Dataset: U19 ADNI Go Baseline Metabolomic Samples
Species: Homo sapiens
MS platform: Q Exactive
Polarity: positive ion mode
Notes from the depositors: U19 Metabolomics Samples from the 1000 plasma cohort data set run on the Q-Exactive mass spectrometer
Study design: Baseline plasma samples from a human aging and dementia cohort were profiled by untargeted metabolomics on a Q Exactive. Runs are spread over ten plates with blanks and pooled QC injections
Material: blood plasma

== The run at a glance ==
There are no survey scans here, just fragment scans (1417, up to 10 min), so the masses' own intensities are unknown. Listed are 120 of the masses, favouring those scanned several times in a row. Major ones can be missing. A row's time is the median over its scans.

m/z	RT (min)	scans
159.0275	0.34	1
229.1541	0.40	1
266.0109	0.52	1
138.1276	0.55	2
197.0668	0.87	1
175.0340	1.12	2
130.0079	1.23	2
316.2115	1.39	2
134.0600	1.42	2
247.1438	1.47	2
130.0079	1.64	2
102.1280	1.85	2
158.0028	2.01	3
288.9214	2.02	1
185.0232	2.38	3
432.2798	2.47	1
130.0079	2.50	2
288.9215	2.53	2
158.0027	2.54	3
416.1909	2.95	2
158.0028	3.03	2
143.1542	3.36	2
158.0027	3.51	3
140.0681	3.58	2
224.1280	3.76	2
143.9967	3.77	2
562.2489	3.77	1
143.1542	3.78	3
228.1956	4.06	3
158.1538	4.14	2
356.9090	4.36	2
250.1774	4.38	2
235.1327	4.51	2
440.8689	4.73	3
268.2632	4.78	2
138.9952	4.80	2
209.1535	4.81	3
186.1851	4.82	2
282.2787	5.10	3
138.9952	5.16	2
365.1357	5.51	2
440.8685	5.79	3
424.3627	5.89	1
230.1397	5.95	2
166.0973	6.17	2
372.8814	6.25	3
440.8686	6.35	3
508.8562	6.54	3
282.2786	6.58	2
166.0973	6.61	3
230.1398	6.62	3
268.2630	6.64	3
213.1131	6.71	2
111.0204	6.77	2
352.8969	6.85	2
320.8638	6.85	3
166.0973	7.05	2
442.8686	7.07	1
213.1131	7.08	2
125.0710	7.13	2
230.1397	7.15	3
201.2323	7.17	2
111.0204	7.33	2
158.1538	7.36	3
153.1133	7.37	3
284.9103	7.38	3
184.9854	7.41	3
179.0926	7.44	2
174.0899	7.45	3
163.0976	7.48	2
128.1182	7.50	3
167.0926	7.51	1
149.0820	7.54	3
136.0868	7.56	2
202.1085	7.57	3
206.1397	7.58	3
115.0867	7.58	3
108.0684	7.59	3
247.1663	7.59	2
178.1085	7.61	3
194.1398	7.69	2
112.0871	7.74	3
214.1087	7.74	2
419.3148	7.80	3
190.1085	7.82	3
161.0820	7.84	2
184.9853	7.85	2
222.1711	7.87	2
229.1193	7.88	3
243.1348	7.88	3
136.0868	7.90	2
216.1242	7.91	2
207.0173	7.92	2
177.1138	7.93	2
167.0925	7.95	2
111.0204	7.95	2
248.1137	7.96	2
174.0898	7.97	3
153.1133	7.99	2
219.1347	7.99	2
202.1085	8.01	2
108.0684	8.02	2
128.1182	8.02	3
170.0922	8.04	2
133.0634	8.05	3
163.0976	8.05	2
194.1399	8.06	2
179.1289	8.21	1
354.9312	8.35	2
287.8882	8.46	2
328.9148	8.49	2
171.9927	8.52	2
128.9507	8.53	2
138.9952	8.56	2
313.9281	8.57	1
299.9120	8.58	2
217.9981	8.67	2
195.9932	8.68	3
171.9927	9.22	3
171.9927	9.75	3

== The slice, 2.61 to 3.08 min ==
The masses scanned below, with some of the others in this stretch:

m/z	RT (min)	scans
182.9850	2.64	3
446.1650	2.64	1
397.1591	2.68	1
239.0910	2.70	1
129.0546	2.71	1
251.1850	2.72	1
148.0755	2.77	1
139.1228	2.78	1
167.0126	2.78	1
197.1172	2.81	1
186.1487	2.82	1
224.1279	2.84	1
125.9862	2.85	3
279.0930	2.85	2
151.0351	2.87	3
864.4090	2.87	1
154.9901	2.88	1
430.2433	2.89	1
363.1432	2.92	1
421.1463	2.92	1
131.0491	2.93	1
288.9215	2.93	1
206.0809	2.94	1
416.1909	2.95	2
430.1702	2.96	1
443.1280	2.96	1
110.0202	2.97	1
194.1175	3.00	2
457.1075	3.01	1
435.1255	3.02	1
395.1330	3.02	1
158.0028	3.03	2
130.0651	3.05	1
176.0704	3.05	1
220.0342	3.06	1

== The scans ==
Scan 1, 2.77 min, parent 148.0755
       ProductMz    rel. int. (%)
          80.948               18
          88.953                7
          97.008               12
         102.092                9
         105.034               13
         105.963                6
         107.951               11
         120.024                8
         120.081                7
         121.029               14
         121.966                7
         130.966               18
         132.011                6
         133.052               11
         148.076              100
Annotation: The ion is C9H10NO+.

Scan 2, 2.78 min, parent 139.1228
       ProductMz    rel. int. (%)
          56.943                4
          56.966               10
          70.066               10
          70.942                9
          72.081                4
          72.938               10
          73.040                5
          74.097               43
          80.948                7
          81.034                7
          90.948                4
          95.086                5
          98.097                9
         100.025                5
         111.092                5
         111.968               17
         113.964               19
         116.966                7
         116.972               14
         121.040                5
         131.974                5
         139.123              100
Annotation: Best ion formula, uncertain: C8H15N2+. This spectrum alone may not be enough to confirm it.

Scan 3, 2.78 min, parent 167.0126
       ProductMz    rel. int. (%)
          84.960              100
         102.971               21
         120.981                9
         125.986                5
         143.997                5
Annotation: Likely inorganic or metal-containing ion. Estimated probability 0.80.

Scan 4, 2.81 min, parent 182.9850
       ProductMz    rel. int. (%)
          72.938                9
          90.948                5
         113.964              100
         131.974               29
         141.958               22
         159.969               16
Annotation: Likely inorganic or metal-containing ion. Estimated probability 0.80.

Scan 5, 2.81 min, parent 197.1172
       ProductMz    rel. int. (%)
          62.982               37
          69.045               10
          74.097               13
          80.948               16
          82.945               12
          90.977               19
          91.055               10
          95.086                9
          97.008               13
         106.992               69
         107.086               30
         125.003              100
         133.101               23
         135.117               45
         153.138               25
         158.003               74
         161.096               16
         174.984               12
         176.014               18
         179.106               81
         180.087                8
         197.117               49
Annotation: The ion is C11H17O3+. Some main peaks are unassigned, so the spectrum may be mixed.

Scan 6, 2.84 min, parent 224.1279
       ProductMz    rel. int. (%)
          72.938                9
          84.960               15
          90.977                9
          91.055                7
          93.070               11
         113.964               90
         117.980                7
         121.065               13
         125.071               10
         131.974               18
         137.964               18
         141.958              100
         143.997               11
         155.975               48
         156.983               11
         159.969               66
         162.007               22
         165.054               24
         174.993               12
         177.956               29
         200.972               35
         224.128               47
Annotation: Best ion formula, uncertain: C12H18NO3+. This spectrum alone may not be enough to confirm it. Some main peaks are unassigned, so the spectrum may be mixed.

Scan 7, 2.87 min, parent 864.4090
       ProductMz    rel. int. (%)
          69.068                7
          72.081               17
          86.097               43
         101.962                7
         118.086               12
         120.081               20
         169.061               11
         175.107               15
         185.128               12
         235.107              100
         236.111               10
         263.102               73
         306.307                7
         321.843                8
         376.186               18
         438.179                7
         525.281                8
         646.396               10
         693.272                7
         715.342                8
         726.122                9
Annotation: C38H58N9O14+; most likely C38H57N9O14 as [M+H]+. No structure assigned. Estimated probability 0.73.
Peaks:
  72.081 = C4H10N+
  86.097 = C5H12N+
  118.086 = C5H12NO2+
  120.081 = C8H10N+
  169.061 = C7H9N2O3+
  175.107 = C7H15N2O3+
  185.128 = C9H17N2O2+
  235.107 = C12H15N2O3+
  263.102 = C13H15N2O4+
  376.186 = C19H26N3O5+
  693.272 = C30H41N6O13+
Structure candidates for C38H57N9O14 [M+H]+, most likely first:
  CC(C)CC(NC(=O)C(Cc1ccccc1)NC(=O)C(N)CC(=O)O)C(=O)NC(C)C(=O)NC(CCC(=O)O)C(=O)NCC(=O)NCC(=O)NCC(=O)NC(C(=O)O)C(C)C (in silico): 17%
  none of these: 83%

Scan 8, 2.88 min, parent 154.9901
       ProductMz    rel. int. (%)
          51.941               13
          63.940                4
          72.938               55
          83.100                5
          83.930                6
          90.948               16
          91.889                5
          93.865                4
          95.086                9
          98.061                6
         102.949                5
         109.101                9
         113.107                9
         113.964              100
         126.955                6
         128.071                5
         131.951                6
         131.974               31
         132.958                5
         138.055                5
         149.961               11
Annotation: Likely inorganic or metal-containing ion. Estimated probability 0.80.

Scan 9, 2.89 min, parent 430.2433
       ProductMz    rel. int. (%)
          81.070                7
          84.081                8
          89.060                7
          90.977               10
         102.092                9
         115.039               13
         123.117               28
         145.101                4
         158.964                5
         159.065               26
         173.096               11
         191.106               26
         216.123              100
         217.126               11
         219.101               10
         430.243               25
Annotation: [M+H]+ of C21H35NO8, probably COC(=O)CCC(=O)OCCN1C(C)(C)CC(OC(=O)CCC(=O)OC)CC1(C)C. Estimated probability 0.75.
Peaks:
  81.070 = C6H9+
  84.081 = C5H10N+ tetrahydropyridinium (piperidine type)
  89.060 = C4H9O2+ (*CCC(=O)OC)
  102.092 = C5H12NO+
  115.039 = C5H7O3+ (*C(=O)CCC(=O)OC)
  123.117 = C9H15+
  145.101 = C11H13+
  159.065 = C7H11O4+ (*CCOC(=O)CCC(=O)OC)
  173.096 = C12H13O+
  191.106 = C12H15O2+
  216.123 = C10H18NO4+
  219.101 = C13H15O3+
  430.243 = C21H36NO8+ (precursor)
Structure candidates for C21H35NO8 [M+H]+, most likely first:
  COC(=O)CCC(=O)OCCN1C(C)(C)CC(OC(=O)CCC(=O)OC)CC1(C)C: 75%
  none of these: 25%

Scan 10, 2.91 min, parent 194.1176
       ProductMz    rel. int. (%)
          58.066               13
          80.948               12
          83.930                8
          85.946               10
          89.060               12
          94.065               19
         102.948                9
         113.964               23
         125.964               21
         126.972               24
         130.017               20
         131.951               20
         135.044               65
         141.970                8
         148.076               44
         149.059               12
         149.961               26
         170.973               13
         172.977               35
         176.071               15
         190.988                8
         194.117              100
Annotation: The ion is C11H16NO2+. This scan alone may not settle the call.

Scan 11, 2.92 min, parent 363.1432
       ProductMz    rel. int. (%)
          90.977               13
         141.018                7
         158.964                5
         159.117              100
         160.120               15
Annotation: Best ion formula, uncertain: C19H23O7+. Estimated probability 0.77.
Peaks:
  141.018 = C6H5O4+
  159.117 = C12H15+

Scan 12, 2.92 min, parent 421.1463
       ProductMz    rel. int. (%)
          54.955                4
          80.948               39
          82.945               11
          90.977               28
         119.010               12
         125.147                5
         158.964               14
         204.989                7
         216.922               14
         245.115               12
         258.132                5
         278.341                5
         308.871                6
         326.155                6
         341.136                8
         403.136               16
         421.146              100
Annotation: The ion is C19H26NaO9+. This scan alone may not settle the call.

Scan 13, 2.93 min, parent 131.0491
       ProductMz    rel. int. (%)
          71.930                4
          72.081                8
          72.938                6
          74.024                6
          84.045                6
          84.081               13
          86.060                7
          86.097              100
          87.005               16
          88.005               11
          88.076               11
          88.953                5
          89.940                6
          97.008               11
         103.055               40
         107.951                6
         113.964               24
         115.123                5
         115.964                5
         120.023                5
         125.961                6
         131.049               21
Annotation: Mass differences fit CO to 103.055. Low-mass fragments fit 103.055 C8H7+, 84.081 C5H10N+. No confident formula. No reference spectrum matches.

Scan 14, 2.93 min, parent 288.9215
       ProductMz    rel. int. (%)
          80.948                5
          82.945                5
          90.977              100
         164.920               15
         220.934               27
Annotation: Likely inorganic or metal-containing ion. Estimated probability 0.80.

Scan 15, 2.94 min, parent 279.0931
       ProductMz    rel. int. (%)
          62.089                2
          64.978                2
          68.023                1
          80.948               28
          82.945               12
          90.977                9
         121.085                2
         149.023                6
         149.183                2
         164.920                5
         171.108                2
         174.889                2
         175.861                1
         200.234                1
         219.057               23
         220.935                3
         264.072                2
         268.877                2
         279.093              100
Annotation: The ion is C18H16OP+. This scan alone may not settle the call.

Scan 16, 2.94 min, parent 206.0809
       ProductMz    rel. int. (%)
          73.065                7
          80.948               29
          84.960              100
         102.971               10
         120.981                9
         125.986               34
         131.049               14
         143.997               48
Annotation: Best ion formula, uncertain: C11H12NO3+. Some main peaks are unassigned, so the spectrum may be mixed.

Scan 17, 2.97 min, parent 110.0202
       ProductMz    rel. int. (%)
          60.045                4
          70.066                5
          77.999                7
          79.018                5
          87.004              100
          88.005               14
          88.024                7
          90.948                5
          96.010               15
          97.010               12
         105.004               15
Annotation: Likely inorganic or metal-containing ion. Estimated probability 0.91.

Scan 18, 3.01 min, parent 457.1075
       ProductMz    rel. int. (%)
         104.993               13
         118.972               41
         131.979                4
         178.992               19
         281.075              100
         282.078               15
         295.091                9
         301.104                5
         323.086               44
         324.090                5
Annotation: Mass differences fit C6H8O6 to 281.075. Formula candidates: C20H26O8PS+ 0.10. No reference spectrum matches.

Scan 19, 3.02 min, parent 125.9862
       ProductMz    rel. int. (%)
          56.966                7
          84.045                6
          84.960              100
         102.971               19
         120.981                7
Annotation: Reads as calcium adduct ion (CaC3H4NO2+). Estimated probability 0.65.

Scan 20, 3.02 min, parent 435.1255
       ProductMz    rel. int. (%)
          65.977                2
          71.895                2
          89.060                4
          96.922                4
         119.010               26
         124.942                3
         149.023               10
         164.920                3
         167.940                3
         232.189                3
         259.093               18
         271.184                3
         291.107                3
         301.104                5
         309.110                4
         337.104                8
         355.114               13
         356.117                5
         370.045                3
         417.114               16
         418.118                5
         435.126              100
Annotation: C19H24NaO10+; most likely C19H24O10 as [M+Na]+. No structure assigned. Estimated probability 0.71.
Peaks:
  89.060 = C4H9O2+
  119.010 = C5H4NaO2+
  149.023 = C8H5O3+
  259.093 = C13H16NaO4+
  291.107 = C12H19O8+
  309.110 = C17H18NaO4+
  355.114 = C18H20NaO6+ (loss of CH4O4)
  435.126 = C19H24NaO10+ (precursor)

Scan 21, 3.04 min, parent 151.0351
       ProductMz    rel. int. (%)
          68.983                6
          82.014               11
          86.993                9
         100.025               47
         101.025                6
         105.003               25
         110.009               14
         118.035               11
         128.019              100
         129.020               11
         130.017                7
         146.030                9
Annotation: Reads as magnesium adduct ion (MgC5H7N2O2+). Estimated probability 0.79.

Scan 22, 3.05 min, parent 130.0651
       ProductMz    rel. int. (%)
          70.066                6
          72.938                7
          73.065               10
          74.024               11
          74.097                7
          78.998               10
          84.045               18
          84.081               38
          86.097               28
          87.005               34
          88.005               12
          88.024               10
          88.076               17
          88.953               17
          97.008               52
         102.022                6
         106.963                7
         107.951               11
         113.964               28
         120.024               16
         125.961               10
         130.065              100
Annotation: The ion is C9H8N+. Possibly formed in the source. Some main peaks are unassigned, so the spectrum may be mixed.

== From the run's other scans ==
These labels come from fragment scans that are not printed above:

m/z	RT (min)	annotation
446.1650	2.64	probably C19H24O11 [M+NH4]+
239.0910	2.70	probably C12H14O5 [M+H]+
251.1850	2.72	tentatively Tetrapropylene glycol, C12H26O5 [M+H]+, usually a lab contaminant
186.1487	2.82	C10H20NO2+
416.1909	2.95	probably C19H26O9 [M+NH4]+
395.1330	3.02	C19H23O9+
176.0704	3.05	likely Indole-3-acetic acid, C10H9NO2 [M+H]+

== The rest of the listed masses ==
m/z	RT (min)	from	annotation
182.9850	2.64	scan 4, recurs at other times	probably an inorganic or metal-containing ion (perhaps background, or a peak's tail)
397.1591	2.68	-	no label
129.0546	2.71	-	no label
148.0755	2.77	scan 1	probably C9H10NO+
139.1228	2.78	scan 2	tentatively C8H15N2+
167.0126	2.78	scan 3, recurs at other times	probably an inorganic or metal-containing ion (perhaps background, or a peak's tail)
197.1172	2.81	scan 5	probably C11H17O3+ (the spectrum may be mixed)
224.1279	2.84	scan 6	tentatively C12H18NO3+ (the spectrum may be mixed)
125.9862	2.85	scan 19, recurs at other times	probably a calcium adduct ion (perhaps background, or a peak's tail)
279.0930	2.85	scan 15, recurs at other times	probably C18H16OP+ (perhaps background, or a peak's tail)
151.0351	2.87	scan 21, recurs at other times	probably a magnesium adduct ion (perhaps background, or a peak's tail)
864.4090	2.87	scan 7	probably C38H57N9O14 [M+H]+
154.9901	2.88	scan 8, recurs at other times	probably an inorganic or metal-containing ion (perhaps background, or a peak's tail)
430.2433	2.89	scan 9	likely COC(=O)CCC(=O)OCCN1C(C)(C)CC(OC(=O)CCC(=O)OC)CC1(C)C, C21H35NO8 [M+H]+, usually a lab contaminant
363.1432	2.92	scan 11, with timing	probably [M+H-2H2O]+ of the molecule that gives 416.1909 (C19H26O9)
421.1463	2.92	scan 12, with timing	probably [M+Na]+ of the molecule that gives 416.1909 (C19H26O9)
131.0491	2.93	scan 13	no label
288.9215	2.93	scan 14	probably an inorganic or metal-containing ion
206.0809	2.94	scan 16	tentatively C11H12NO3+ (the spectrum may be mixed)
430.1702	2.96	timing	probably [M+NH4]+ of the molecule that gives 435.1255 (C19H24O10)
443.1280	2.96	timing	probably [M+2Na-H]+ of the molecule that gives 416.1909 (C19H26O9)
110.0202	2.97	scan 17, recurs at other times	probably an inorganic or metal-containing ion (perhaps background, or a peak's tail)
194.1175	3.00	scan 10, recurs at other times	probably C11H16NO2+ (perhaps background, or a peak's tail)
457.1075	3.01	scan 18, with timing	probably [M+2Na-H]+ of the molecule that gives 435.1255 (C19H24O10)
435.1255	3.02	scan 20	probably C19H24O10 [M+Na]+
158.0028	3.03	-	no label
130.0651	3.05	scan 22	probably C9H8N+ (the spectrum may be mixed)
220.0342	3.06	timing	probably [M+2Na-H]+ of the molecule that gives 176.0704 (likely Indole-3-acetic acid)

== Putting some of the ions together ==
- At 2.95 min, 4 masses probably come from one molecule, C19H26O9: 416.1909 [M+NH4]+, 421.1463 [M+Na]+, 363.1432 [M+H-2H2O]+ and 443.1280 [M+2Na-H]+.
- At 3.02 min, 3 masses probably come from one molecule, C19H24O10: 435.1255 [M+Na]+, 430.1702 [M+NH4]+ and 457.1075 [M+2Na-H]+.
- At 3.05 min, 2 masses probably come from one molecule, likely Indole-3-acetic acid (C10H9NO2): 176.0704 [M+H]+ and 220.0342 [M+2Na-H]+.